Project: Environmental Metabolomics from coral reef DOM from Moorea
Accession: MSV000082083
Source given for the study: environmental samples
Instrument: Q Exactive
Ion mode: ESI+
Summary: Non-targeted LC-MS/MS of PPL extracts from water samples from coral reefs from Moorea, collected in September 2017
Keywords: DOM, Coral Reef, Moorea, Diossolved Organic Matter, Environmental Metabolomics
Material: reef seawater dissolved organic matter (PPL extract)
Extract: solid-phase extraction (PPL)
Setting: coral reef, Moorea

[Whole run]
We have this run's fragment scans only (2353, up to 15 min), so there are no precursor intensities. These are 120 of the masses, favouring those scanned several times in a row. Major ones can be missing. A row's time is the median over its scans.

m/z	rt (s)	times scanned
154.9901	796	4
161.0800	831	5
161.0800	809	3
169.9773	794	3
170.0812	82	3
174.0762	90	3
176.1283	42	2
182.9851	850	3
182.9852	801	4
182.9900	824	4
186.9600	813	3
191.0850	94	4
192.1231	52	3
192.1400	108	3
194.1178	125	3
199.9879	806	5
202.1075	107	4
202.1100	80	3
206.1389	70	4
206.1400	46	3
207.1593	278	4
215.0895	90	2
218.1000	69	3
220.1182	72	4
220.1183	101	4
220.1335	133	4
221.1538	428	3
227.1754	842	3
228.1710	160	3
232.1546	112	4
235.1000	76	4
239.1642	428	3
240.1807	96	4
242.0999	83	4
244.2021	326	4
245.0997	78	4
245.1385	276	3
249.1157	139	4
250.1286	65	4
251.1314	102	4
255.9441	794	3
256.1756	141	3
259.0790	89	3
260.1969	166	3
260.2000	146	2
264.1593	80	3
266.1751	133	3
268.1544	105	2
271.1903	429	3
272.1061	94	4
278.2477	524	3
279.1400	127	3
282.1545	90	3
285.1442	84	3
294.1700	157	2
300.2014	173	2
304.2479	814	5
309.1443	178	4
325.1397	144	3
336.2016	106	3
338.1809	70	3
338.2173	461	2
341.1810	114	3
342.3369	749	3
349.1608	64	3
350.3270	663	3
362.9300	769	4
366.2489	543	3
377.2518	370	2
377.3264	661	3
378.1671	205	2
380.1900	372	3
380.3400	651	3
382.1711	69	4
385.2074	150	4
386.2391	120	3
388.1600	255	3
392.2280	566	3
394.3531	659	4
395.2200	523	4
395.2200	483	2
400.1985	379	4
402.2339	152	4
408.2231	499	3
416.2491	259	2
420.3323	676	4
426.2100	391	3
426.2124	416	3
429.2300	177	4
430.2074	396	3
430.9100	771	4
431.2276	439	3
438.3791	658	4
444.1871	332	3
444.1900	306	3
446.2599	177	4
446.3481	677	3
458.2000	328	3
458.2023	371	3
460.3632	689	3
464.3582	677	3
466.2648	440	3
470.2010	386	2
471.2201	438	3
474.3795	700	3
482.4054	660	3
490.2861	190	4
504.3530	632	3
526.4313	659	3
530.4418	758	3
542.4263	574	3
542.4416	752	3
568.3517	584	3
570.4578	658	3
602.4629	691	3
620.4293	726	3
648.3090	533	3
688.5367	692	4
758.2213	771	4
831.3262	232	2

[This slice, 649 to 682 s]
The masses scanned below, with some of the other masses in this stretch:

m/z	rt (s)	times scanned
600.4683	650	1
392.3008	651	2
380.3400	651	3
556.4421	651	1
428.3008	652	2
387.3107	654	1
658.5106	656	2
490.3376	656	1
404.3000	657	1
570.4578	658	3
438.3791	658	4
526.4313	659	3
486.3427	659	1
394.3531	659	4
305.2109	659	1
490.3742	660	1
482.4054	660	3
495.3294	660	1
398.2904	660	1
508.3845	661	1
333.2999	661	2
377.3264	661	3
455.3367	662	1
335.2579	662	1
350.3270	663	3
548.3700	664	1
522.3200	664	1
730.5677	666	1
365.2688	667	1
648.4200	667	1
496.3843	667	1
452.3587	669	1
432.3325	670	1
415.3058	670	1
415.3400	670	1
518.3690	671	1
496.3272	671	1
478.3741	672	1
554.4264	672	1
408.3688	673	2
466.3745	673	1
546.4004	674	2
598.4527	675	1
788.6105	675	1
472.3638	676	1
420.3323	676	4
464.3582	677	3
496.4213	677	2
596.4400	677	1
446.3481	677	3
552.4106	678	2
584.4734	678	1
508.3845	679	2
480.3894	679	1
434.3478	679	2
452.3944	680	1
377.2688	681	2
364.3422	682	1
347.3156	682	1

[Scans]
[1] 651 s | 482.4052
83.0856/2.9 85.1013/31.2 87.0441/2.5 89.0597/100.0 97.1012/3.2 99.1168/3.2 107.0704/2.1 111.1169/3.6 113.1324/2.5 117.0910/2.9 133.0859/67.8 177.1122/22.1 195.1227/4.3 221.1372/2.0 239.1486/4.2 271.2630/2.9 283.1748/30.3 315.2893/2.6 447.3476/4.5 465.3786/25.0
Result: Likely formula C25H52O7 ([M+NH4]+, ion C25H56NO7+). Class: Organooxygen compounds.
Assigned peaks: 85.1013 = C6H13+; 195.1227 = C8H19O5+; 239.1486 = C10H23O6+; 283.1748 = C12H27O7+; 465.3786 = C25H53O7+ (NH3 lost)

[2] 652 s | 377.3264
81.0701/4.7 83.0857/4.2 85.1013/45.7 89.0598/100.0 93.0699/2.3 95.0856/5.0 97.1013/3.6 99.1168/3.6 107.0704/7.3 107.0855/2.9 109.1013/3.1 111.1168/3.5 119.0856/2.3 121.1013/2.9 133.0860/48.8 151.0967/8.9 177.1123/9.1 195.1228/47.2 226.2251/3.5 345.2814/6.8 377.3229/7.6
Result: Ion formula C21H45O5+; adduct and structure open. Class: Organooxygen compounds.
Assigned peaks: 81.0701 = C6H9+; 83.0857 = C6H11+; 85.1013 = C6H13+; 95.0856 = C7H11+; 107.0704 = C4H11O3+; 151.0967 = C6H15O4+; 195.1228 = C8H19O5+; 377.3229 = C21H45O5+ precursor

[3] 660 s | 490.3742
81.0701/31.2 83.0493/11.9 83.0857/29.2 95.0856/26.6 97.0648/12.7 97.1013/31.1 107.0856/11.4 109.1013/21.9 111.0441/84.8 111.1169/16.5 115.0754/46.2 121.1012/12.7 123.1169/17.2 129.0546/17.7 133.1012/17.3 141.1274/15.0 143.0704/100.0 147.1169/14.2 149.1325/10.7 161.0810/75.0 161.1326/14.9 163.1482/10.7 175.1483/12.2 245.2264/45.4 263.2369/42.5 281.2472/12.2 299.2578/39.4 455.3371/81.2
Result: Tentatively CCCCCCCCC(O)C(CCCCCCCC(=O)OCC)OC(=O)CCCCC(=O)O or a related isomer (C26H48O7, [M+NH4]+).
Assigned peaks: 81.0701 = C6H9+; 83.0493 = C5H7O+; 83.0857 = C6H11+; 95.0856 = C7H11+; 97.0648 = C6H9O+; 97.1013 = C7H13+; 107.0856 = C8H11+; 109.1013 = C8H13+; 111.0441 = C6H7O2+; 111.1169 = C8H15+; 115.0754 = C6H11O2+; 121.1012 = C9H13+; 123.1169 = C9H15+; 129.0546 = C6H9O3+; 133.1012 = C10H13+; 141.1274 = C9H17O+; 143.0704 = C7H11O3+; 147.1169 = C11H15+; 149.1325 = C11H17+; 161.0810 = C7H13O4+; 161.1326 = C12H17+; 163.1482 = C12H19+; 175.1483 = C13H19+; 245.2264 = C18H29+; 263.2369 = C18H31O+; 281.2472 = C18H33O2+; 299.2578 = C18H35O3+; 455.3371 = C26H47O6+ (H2O + NH3 lost)

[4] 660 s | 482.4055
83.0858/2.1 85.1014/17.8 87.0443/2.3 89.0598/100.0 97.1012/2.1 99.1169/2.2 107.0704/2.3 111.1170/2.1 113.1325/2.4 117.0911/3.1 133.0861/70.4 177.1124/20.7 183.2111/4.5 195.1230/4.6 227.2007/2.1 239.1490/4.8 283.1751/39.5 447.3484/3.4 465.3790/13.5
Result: Likely formula C25H52O7 ([M+NH4]+, ion C25H56NO7+). Class: Organooxygen compounds.
Candidates for C25H52O7 [M+NH4]+, with the chance of each: CCCCCCCCCCCCCOCCOCCOCCOCCOCCOCCO 0.27; CCCCCCCCCCCC(C)OCCOCCOCCOCCOCCOCCO (in silico) 0.08; not listed 0.65
Assigned peaks: 85.1014 = C6H13+; 183.2111 = C13H27+; 195.1230 = C8H19O5+; 239.1490 = C10H23O6+; 283.1751 = C12H27O7+; 465.3790 = C25H53O7+ (NH3 lost)

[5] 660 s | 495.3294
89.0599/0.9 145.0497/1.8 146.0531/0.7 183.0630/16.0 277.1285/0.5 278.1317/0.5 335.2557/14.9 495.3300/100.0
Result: Appears at about the same time as scan 3, and together they fit one molecule, C26H48O7, as [M+NH4]+ there and [M+Na]+ here. The ion is then C26H48NaO7+.
Assigned peaks: 145.0497 = C6H9O4+; 183.0630 = C7H12NaO4+; 335.2557 = C19H36NaO3+; 495.3300 = C26H48NaO7+ precursor

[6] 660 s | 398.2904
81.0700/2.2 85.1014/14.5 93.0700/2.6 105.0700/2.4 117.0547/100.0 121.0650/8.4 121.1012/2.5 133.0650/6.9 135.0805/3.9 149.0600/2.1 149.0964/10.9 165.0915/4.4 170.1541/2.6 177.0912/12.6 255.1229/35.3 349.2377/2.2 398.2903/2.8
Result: Ion formula C22H40NO5+; adduct and structure open. Class: Phenol ethers.
Assigned peaks: 85.1014 = C6H13+; 117.0547 = C5H9O3+; 121.0650 = C8H9O+; 133.0650 = C9H9O+; 149.0964 = C10H13O+; 165.0915 = C10H13O2+; 177.0912 = C11H13O2+; 255.1229 = C13H19O5+; 398.2903 = C22H40NO5+ precursor

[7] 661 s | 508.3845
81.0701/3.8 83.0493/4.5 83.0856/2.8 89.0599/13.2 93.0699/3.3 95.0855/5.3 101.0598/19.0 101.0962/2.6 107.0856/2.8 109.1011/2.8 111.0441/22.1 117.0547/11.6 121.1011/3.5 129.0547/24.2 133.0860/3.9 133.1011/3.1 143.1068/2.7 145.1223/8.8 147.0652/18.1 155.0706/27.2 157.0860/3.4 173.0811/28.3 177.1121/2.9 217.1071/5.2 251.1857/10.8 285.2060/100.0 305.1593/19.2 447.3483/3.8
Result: Ion formula C26H54NO8+; adduct and structure open. Class: Fatty Acyls. This scan alone may not settle the call.
Assigned peaks: 83.0493 = C5H7O+; 89.0599 = C4H9O2+; 95.0855 = C7H11+; 101.0598 = C5H9O2+; 111.0441 = C6H7O2+; 117.0547 = C5H9O3+; 129.0547 = C6H9O3+; 145.1223 = C8H17O2+; 147.0652 = C6H11O4+; 155.0706 = C8H11O3+; 173.0811 = C8H13O4+; 217.1071 = C10H17O5+; 251.1857 = C12H27O5+

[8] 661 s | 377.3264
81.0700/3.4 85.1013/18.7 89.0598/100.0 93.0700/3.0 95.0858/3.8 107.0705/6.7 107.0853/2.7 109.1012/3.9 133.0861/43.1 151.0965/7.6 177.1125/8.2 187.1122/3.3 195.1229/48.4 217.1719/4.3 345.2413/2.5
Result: Tentatively 2-[2-[2-(2-tridecoxyethoxy)ethoxy]ethoxy]ethanol, CCCCCCCCCCCCCOCCOCCOCCOCCO or a related isomer (C21H44O5, [M+H]+). Class: Organooxygen compounds.
Assigned peaks: 85.1013 = C6H13+; 107.0705 = C4H11O3+; 151.0965 = C6H15O4+; 195.1229 = C8H19O5+

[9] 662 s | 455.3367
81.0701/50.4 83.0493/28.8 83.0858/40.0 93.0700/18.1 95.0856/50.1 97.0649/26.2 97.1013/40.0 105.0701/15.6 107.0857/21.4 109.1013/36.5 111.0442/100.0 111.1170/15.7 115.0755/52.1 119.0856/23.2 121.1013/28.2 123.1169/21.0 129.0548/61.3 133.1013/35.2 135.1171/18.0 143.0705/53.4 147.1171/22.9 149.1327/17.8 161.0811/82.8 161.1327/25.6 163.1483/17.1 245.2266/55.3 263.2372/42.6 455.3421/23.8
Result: Elutes with scan 3, and the two masses fit one molecule, C26H48O7, as [M+NH4]+ there and [M+H-H2O]+ here. So this ion is probably C26H47O6+.
Assigned peaks: 81.0701 = C6H9+; 83.0493 = C5H7O+; 83.0858 = C6H11+; 93.0700 = C7H9+; 95.0856 = C7H11+; 97.0649 = C6H9O+; 97.1013 = C7H13+; 105.0701 = C8H9+; 107.0857 = C8H11+; 109.1013 = C8H13+; 111.0442 = C6H7O2+; 111.1170 = C8H15+; 115.0755 = C6H11O2+; 119.0856 = C9H11+; 121.1013 = C9H13+; 123.1169 = C9H15+; 129.0548 = C6H9O3+; 133.1013 = C10H13+; 135.1171 = C10H15+; 143.0705 = C7H11O3+; 147.1171 = C11H15+; 149.1327 = C11H17+; 161.0811 = C7H13O4+; 161.1327 = C12H17+; 163.1483 = C12H19+; 245.2266 = C18H29+; 263.2372 = C18H31O+; 455.3421 = C26H47O6+ precursor

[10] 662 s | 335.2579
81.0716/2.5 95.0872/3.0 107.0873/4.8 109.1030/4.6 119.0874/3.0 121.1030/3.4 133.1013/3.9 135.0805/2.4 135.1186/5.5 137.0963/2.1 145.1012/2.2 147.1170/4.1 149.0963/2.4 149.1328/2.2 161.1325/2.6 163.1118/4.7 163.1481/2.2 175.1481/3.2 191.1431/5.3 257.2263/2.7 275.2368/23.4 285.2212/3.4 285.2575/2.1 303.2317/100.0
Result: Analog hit: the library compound | C=C1CCC2C(C)(C)CCCC2(C)C1CCC(=CC(=O)OC)COC(C)=O | [M+H]+ | delta -42.0106 | -C2H2O. 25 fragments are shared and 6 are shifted. Formula C21H34O3, [M+H]+. Treat the relationship as a lead only.
Assigned peaks: 133.1013 = C10H13+; 135.0805 = C9H11O+; 137.0963 = C9H13O+; 145.1012 = C11H13+; 147.1170 = C11H15+; 149.1328 = C11H17+; 161.1325 = C12H17+; 163.1481 = C12H19+; 175.1481 = C13H19+; 257.2263 = C19H29+ (C2H6O3 lost); 275.2368 = C19H31O+ (C2H4O2 lost); 285.2212 = C20H29O+; 303.2317 = C20H31O2+ (CH4O lost)

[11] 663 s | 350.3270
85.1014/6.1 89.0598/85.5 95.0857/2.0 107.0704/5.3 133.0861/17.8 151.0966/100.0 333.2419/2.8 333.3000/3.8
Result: Likely formula C19H40O4 ([M+NH4]+, ion C19H44NO4+). Class: Organooxygen compounds.
Candidates for C19H40O4 [M+NH4]+, with the chance of each: 2-[2-(2-tridecoxyethoxy)ethoxy]ethanol, CCCCCCCCCCCCCOCCOCCOCCO 0.50; 2-[2-(2-tridecan-2-yloxyethoxy)ethoxy]ethanol, CCCCCCCCCCCC(C)OCCOCCOCCO 0.09; not listed 0.41
Assigned peaks: 85.1014 = C6H13+; 107.0704 = C4H11O3+; 151.0966 = C6H15O4+

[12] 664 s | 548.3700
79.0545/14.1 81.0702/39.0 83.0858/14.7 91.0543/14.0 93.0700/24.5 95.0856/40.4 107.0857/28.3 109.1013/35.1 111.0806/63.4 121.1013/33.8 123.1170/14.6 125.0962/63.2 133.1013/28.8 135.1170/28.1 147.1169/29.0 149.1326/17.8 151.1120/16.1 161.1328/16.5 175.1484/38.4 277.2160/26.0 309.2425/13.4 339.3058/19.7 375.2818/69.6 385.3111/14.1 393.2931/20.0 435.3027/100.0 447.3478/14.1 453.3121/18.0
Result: Low-mass fragments fit 161.1328 C12H17+, 151.1120 C10H15O+, 149.1326 C11H17+, 147.1169 C11H15+, 135.1170 C10H15+, 133.1013 C10H13+, 125.0962 C8H13O+, 123.1170 C9H15+, 121.1013 C9H13+, 111.0806 C7H11O+, 109.1013 C8H13+, 107.0857 C8H11+, 95.0856 C7H11+, 93.0700 C7H9+, 91.0543 C7H7+, 83.0858 C6H11+, 81.0702 C6H9+, 79.0545 C6H7+. Candidate ion formulas, none certain: C28H55NO7P+, score 0.14. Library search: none.

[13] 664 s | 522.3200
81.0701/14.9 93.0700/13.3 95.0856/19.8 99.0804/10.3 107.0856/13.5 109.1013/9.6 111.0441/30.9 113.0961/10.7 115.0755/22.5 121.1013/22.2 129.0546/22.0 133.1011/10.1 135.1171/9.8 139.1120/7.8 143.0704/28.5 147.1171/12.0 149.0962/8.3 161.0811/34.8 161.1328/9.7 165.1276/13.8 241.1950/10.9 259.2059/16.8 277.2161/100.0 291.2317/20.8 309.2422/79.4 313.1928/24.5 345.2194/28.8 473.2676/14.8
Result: Low-mass fragments fit 165.1276 C11H17O+, 161.1328 C12H17+, 161.0811 C7H13O4+, 149.0962 C10H13O+, 147.1171 C11H15+, 143.0704 C7H11O3+, 139.1120 C9H15O+, 135.1171 C10H15+, 133.1011 C10H13+, 129.0546 C6H9O3+, 121.1013 C9H13+, 115.0755 C6H11O2+, 113.0961 C7H13O+, 111.0441 C6H7O2+, 109.1013 C8H13+, 107.0856 C8H11+, 99.0804 C6H11O+, 95.0856 C7H11+, 93.0700 C7H9+, 81.0701 C6H9+. Candidate ion formulas, none certain: C25H49NO8P+, score 0.08. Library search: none.

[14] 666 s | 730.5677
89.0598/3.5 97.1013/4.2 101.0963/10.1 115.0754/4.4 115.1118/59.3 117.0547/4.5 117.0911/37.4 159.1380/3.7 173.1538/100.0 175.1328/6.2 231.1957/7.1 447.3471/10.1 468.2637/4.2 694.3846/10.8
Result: Likely formula C37H76O12 ([M+NH4]+, ion C37H80NO12+). Class: Organooxygen compounds.
Candidates for C37H76O12 [M+NH4]+, with the chance of each: CCCCOCC(C)OCC(C)OCC(C)OCC(C)OCC(C)OCC(C)OCC(C)OCC(C)OCC(C)OCC(C)OCC(C)O 0.38; CCCCOC(C)COC(C)COC(C)COC(C)COC(C)COC(C)COC(C)COC(C)COC(C)COC(C)COC(C)CO 0.13; CCCCOCCCOCCCOCCCOCCCOCCCOCCCOCCCOCCCOCCCOCCCOCCCO 0.03; not listed 0.46
Assigned peaks: 97.1013 = C7H13+; 101.0963 = C6H13O+; 115.0754 = C6H11O2+; 115.1118 = C7H15O+; 117.0547 = C5H9O3+; 117.0911 = C6H13O2+; 173.1538 = C10H21O2+; 175.1328 = C9H19O3+; 231.1957 = C13H27O3+

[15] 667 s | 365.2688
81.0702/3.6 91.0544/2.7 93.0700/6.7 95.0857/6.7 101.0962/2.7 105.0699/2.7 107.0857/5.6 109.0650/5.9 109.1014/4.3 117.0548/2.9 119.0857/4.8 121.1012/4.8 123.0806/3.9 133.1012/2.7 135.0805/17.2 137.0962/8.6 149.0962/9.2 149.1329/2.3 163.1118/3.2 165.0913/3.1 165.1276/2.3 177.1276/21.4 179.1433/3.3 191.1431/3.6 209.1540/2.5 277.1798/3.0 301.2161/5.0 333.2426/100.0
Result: Ion formula C22H37O4+; adduct and structure open.
Assigned peaks: 93.0700 = C7H9+; 95.0857 = C7H11+; 107.0857 = C8H11+; 109.0650 = C7H9O+; 109.1014 = C8H13+; 119.0857 = C9H11+; 121.1012 = C9H13+; 135.0805 = C9H11O+; 137.0962 = C9H13O+; 149.0962 = C10H13O+; 177.1276 = C12H17O+; 301.2161 = C20H29O2+; 333.2426 = C21H33O3+ (CH4O lost)

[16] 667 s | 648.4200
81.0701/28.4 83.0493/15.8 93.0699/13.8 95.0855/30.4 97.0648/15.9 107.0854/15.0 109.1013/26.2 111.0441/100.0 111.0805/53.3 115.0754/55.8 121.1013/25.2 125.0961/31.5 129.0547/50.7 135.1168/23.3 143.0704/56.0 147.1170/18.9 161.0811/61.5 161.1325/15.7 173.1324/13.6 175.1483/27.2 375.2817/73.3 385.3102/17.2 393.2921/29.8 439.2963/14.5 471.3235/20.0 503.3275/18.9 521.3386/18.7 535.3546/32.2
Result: Low-mass fragments fit 173.1324 C13H17+, 161.1325 C12H17+, 161.0811 C7H13O4+, 147.1170 C11H15+, 143.0704 C7H11O3+, 135.1168 C10H15+, 129.0547 C6H9O3+, 125.0961 C8H13O+, 121.1013 C9H13+, 115.0754 C6H11O2+, 111.0805 C7H11O+, 111.0441 C6H7O2+, 109.1013 C8H13+, 107.0854 C8H11+, 97.0648 C6H9O+, 95.0855 C7H11+, 93.0699 C7H9+, 83.0493 C5H7O+, 81.0701 C6H9+. No formula scored well. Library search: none.

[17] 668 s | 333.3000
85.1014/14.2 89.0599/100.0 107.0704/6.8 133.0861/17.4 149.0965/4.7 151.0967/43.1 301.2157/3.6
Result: Appears at about the same time as scan 11, and together they fit one molecule, C19H40O4, as [M+NH4]+ there and [M+H]+ here. Tentatively 2-[2-(2-tridecoxyethoxy)ethoxy]ethanol, CCCCCCCCCCCCCOCCOCCOCCO or a related isomer (C19H40O4, [M+H]+). Class: Organooxygen compounds.
Assigned peaks: 85.1014 = C6H13+; 107.0704 = C4H11O3+; 151.0967 = C6H15O4+

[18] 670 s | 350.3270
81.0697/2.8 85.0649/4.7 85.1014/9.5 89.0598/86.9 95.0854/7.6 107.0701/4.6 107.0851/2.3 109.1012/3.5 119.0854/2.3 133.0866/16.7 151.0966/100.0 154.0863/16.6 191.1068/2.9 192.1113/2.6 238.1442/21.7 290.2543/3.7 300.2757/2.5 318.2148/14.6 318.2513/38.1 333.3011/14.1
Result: Appears at about the same time as scan 17, and the two masses fit one molecule, C19H40O4, as [M+H]+ there and [M+NH4]+ here. Tentatively 2-[2-(2-tridecoxyethoxy)ethoxy]ethanol, CCCCCCCCCCCCCOCCOCCOCCO or a related isomer (C19H40O4, [M+NH4]+). Class: Organooxygen compounds.
Assigned peaks: 85.0649 = C5H9O+; 85.1014 = C6H13+; 95.0854 = C7H11+; 107.0701 = C4H11O3+; 151.0966 = C6H15O4+; 333.3011 = C19H41O4+ (NH3 lost)

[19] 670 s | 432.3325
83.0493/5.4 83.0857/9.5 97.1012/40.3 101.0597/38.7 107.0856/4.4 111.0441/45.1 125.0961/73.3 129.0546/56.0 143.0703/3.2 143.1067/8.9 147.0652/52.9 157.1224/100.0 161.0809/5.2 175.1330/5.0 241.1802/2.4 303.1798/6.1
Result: Likely formula C23H42O6 ([M+NH4]+, ion C23H46NO6+). Class: Fatty Acyls.
Assigned peaks: 83.0493 = C5H7O+; 83.0857 = C6H11+; 97.1012 = C7H13+; 101.0597 = C5H9O2+; 107.0856 = C8H11+; 111.0441 = C6H7O2+; 125.0961 = C8H13O+; 129.0546 = C6H9O3+; 143.1067 = C8H15O2+; 147.0652 = C6H11O4+; 157.1224 = C9H17O2+; 161.0809 = C7H13O4+; 175.1330 = C9H19O3+; 303.1798 = C15H27O6+

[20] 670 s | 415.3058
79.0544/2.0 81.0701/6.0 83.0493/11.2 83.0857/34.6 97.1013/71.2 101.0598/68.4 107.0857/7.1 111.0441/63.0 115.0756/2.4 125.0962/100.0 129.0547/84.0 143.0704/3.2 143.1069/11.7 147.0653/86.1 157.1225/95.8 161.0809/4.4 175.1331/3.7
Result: Comes out with scan 19, and the two masses fit one molecule, C23H42O6, as [M+NH4]+ there and [M+H]+ here. The ion is then C23H43O6+.
Assigned peaks: 81.0701 = C6H9+; 83.0493 = C5H7O+; 83.0857 = C6H11+; 97.1013 = C7H13+; 101.0598 = C5H9O2+; 107.0857 = C8H11+; 111.0441 = C6H7O2+; 125.0962 = C8H13O+; 129.0547 = C6H9O3+; 143.1069 = C8H15O2+; 147.0653 = C6H11O4+; 157.1225 = C9H17O2+; 161.0809 = C7H13O4+

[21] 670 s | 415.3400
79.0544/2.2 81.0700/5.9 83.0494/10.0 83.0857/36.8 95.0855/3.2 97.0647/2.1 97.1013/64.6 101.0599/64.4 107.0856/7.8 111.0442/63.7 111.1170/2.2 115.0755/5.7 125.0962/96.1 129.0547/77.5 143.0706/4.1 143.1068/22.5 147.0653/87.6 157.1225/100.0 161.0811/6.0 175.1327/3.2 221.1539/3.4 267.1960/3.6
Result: Likely formula C24H46O5 ([M+H]+, ion C24H47O5+). Class: Fatty Acyls.
Assigned peaks: 81.0700 = C6H9+; 83.0494 = C5H7O+; 83.0857 = C6H11+; 97.1013 = C7H13+; 101.0599 = C5H9O2+; 107.0856 = C8H11+; 111.0442 = C6H7O2+; 115.0755 = C6H11O2+; 125.0962 = C8H13O+; 129.0547 = C6H9O3+; 143.0706 = C7H11O3+; 143.1068 = C8H15O2+; 147.0653 = C6H11O4+; 157.1225 = C9H17O2+; 161.0811 = C7H13O4+

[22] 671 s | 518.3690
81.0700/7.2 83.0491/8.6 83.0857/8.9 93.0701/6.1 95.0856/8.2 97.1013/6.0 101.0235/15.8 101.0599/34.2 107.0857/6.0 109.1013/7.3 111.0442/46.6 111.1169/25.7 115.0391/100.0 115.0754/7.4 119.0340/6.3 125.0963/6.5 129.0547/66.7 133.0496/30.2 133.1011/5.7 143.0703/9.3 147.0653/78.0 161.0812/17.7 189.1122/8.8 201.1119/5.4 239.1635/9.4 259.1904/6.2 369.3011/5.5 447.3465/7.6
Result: Likely formula C27H48O8 ([M+NH4]+, ion C27H52NO8+).
Assigned peaks: 81.0700 = C6H9+; 83.0491 = C5H7O+; 83.0857 = C6H11+; 93.0701 = C7H9+; 95.0856 = C7H11+; 97.1013 = C7H13+; 101.0235 = C4H5O3+; 101.0599 = C5H9O2+; 107.0857 = C8H11+; 109.1013 = C8H13+; 111.0442 = C6H7O2+; 111.1169 = C8H15+; 115.0391 = C5H7O3+; 115.0754 = C6H11O2+; 119.0340 = C4H7O4+; 125.0963 = C8H13O+; 129.0547 = C6H9O3+; 133.0496 = C5H9O4+; 133.1011 = C10H13+; 143.0703 = C7H11O3+; 147.0653 = C6H11O4+; 161.0812 = C7H13O4+; 189.1122 = C9H17O4+; 201.1119 = C10H17O4+; 239.1635 = C14H23O3+; 259.1904 = C14H27O4+; 369.3011 = C22H41O4+

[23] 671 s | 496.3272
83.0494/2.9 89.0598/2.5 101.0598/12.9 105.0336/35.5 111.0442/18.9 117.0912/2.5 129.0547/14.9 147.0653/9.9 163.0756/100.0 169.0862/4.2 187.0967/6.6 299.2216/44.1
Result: Likely formula C27H42O7 ([M+NH4]+, ion C27H46NO7+).
Assigned peaks: 101.0598 = C5H9O2+; 105.0336 = C7H5O+; 111.0442 = C6H7O2+; 129.0547 = C6H9O3+; 147.0653 = C6H11O4+; 163.0756 = C10H11O2+; 169.0862 = C9H13O3+; 187.0967 = C9H15O4+; 299.2216 = C17H31O4+

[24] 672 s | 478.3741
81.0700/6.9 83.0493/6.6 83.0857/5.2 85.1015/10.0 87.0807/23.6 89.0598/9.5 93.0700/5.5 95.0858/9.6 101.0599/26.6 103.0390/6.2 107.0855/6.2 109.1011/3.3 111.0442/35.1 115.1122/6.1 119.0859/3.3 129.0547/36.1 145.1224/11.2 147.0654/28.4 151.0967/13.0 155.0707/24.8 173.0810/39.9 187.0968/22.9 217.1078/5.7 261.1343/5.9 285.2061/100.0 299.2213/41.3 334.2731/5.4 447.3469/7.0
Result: Ion formula C25H52NO7+; adduct and structure open. This ion alone may not settle the call.
Assigned peaks: 81.0700 = C6H9+; 83.0493 = C5H7O+; 83.0857 = C6H11+; 85.1015 = C6H13+; 87.0807 = C5H11O+; 93.0700 = C7H9+; 95.0858 = C7H11+; 101.0599 = C5H9O2+; 103.0390 = C4H7O3+; 107.0855 = C8H11+; 111.0442 = C6H7O2+; 115.1122 = C7H15O+; 129.0547 = C6H9O3+; 145.1224 = C8H17O2+; 147.0654 = C6H11O4+; 151.0967 = C6H15O4+; 155.0707 = C8H11O3+; 173.0810 = C8H13O4+; 187.0968 = C9H15O4+; 217.1078 = C10H17O5+; 261.1343 = C12H21O6+

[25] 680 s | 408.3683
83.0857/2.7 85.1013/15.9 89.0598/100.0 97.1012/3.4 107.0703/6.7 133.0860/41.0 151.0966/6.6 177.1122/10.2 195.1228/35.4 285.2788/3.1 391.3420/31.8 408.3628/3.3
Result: Tentatively 2-[2-[2-(2-tetradecoxyethoxy)ethoxy]ethoxy]ethanol, CCCCCCCCCCCCCCOCCOCCOCCOCCO or a related isomer (C22H46O5, [M+NH4]+). Class: Organooxygen compounds.
Assigned peaks: 85.1013 = C6H13+; 107.0703 = C4H11O3+; 151.0966 = C6H15O4+; 195.1228 = C8H19O5+; 391.3420 = C22H47O5+ (NH3 lost)

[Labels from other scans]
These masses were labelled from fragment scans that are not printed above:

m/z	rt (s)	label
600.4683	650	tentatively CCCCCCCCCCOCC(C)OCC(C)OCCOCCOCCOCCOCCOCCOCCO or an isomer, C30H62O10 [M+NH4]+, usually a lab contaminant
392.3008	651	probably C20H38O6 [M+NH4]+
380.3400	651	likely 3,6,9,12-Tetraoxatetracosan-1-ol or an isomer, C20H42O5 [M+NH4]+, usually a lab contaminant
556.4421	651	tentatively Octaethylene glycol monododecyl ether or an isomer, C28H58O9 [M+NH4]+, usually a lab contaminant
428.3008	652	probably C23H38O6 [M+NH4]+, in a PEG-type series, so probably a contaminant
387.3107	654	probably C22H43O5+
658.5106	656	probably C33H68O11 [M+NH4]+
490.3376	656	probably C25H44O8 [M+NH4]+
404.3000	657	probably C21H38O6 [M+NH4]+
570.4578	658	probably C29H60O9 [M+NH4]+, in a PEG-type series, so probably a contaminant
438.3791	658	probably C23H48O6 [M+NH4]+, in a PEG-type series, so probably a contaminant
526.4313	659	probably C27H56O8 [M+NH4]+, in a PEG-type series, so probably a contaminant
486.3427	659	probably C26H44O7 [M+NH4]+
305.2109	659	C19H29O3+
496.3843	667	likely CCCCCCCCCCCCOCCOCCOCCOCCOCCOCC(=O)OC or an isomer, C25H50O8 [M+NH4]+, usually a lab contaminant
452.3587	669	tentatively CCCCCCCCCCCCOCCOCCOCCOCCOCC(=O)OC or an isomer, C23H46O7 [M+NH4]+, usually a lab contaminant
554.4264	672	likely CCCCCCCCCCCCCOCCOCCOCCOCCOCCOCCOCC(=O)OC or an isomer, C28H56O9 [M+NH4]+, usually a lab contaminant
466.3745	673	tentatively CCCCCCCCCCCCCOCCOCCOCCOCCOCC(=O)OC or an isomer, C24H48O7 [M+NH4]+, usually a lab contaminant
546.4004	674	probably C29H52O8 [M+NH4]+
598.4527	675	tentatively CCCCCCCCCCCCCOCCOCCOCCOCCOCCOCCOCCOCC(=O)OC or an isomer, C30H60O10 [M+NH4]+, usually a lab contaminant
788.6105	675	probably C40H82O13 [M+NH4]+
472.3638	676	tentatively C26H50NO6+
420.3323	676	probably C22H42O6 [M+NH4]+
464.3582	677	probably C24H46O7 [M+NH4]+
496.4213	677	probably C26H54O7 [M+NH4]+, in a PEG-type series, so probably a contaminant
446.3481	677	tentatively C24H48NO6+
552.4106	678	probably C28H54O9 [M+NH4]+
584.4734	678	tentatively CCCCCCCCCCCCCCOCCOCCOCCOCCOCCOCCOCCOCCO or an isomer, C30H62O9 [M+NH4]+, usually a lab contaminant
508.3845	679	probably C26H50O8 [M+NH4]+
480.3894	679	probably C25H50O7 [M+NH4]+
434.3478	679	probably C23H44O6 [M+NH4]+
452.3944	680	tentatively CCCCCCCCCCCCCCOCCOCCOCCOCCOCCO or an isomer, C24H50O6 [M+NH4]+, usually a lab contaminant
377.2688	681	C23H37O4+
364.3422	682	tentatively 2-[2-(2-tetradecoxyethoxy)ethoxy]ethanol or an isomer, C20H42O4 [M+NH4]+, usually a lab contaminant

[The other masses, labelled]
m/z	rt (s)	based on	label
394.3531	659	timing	probably [M+NH4]+ of the molecule that gives 377.3264 (C21H44O5), usually a lab contaminant
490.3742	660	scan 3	tentatively CCCCCCCCC(O)C(CCCCCCCC(=O)OCC)OC(=O)CCCCC(=O)O or an isomer, C26H48O7 [M+NH4]+
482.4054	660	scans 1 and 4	probably C25H52O7 [M+NH4]+, in a PEG-type series, so probably a contaminant
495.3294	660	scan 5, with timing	probably [M+Na]+ of the molecule that gives 490.3742 (C26H48O7)
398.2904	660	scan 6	C22H40NO5+
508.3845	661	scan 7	probably C26H54NO8+
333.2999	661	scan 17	tentatively 2-[2-(2-tridecoxyethoxy)ethoxy]ethanol or an isomer, C19H40O4 [M+H]+, usually a lab contaminant
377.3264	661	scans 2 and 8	tentatively 2-[2-[2-(2-tridecoxyethoxy)ethoxy]ethoxy]ethanol or an isomer, C21H44O5 [M+H]+, usually a lab contaminant
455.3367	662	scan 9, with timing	probably [M+H-H2O]+ of the molecule that gives 490.3742 (C26H48O7)
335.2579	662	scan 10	probably C21H34O3 [M+H]+
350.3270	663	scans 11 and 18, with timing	probably [M+NH4]+ of the molecule that gives 333.2999 (tentatively 2-[2-(2-tridecoxyethoxy)ethoxy]ethanol or an isomer), usually a lab contaminant
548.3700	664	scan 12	unlabelled
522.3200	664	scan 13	unlabelled
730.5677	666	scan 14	probably C37H76O12 [M+NH4]+, in a PEG-type series, so probably a contaminant
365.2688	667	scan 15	C22H37O4+
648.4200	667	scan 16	unlabelled
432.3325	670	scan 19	probably C23H42O6 [M+NH4]+
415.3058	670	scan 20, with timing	probably [M+H]+ of the molecule that gives 432.3325 (C23H42O6)
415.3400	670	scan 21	probably C24H46O5 [M+H]+
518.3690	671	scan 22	probably C27H48O8 [M+NH4]+
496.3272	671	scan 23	probably C27H42O7 [M+NH4]+
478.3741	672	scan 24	probably C25H52NO7+
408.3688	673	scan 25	tentatively 2-[2-[2-(2-tetradecoxyethoxy)ethoxy]ethoxy]ethanol or an isomer, C22H46O5 [M+NH4]+, usually a lab contaminant
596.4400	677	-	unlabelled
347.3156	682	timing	probably [M+H]+ of the molecule that gives 364.3422 (tentatively 2-[2-(2-tetradecoxyethoxy)ethoxy]ethanol or an isomer), usually a lab contaminant

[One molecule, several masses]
- At 660 s, 3 masses probably come from one molecule, tentatively CCCCCCCCC(O)C(CCCCCCCC(=O)OCC)OC(=O)CCCCC(=O)O or an isomer (C26H48O7): 490.3742 [M+NH4]+, 495.3294 [M+Na]+ and 455.3367 [M+H-H2O]+.
- At 661 s, 2 masses probably come from one molecule, tentatively 2-[2-(2-tridecoxyethoxy)ethoxy]ethanol or an isomer (C19H40O4), usually a lab contaminant: 333.2999 [M+H]+ and 350.3270 [M+NH4]+.
- At 661 s, 2 masses probably come from one molecule, tentatively 2-[2-[2-(2-tridecoxyethoxy)ethoxy]ethoxy]ethanol or an isomer (C21H44O5), usually a lab contaminant: 377.3264 [M+H]+ and 394.3531 [M+NH4]+.
- At 670 s, 2 masses probably come from one molecule, C23H42O6: 432.3325 [M+NH4]+ and 415.3058 [M+H]+.
- At 682 s, 2 masses probably come from one molecule, tentatively 2-[2-(2-tetradecoxyethoxy)ethoxy]ethanol or an isomer (C20H42O4), usually a lab contaminant: 364.3422 [M+NH4]+ and 347.3156 [M+H]+.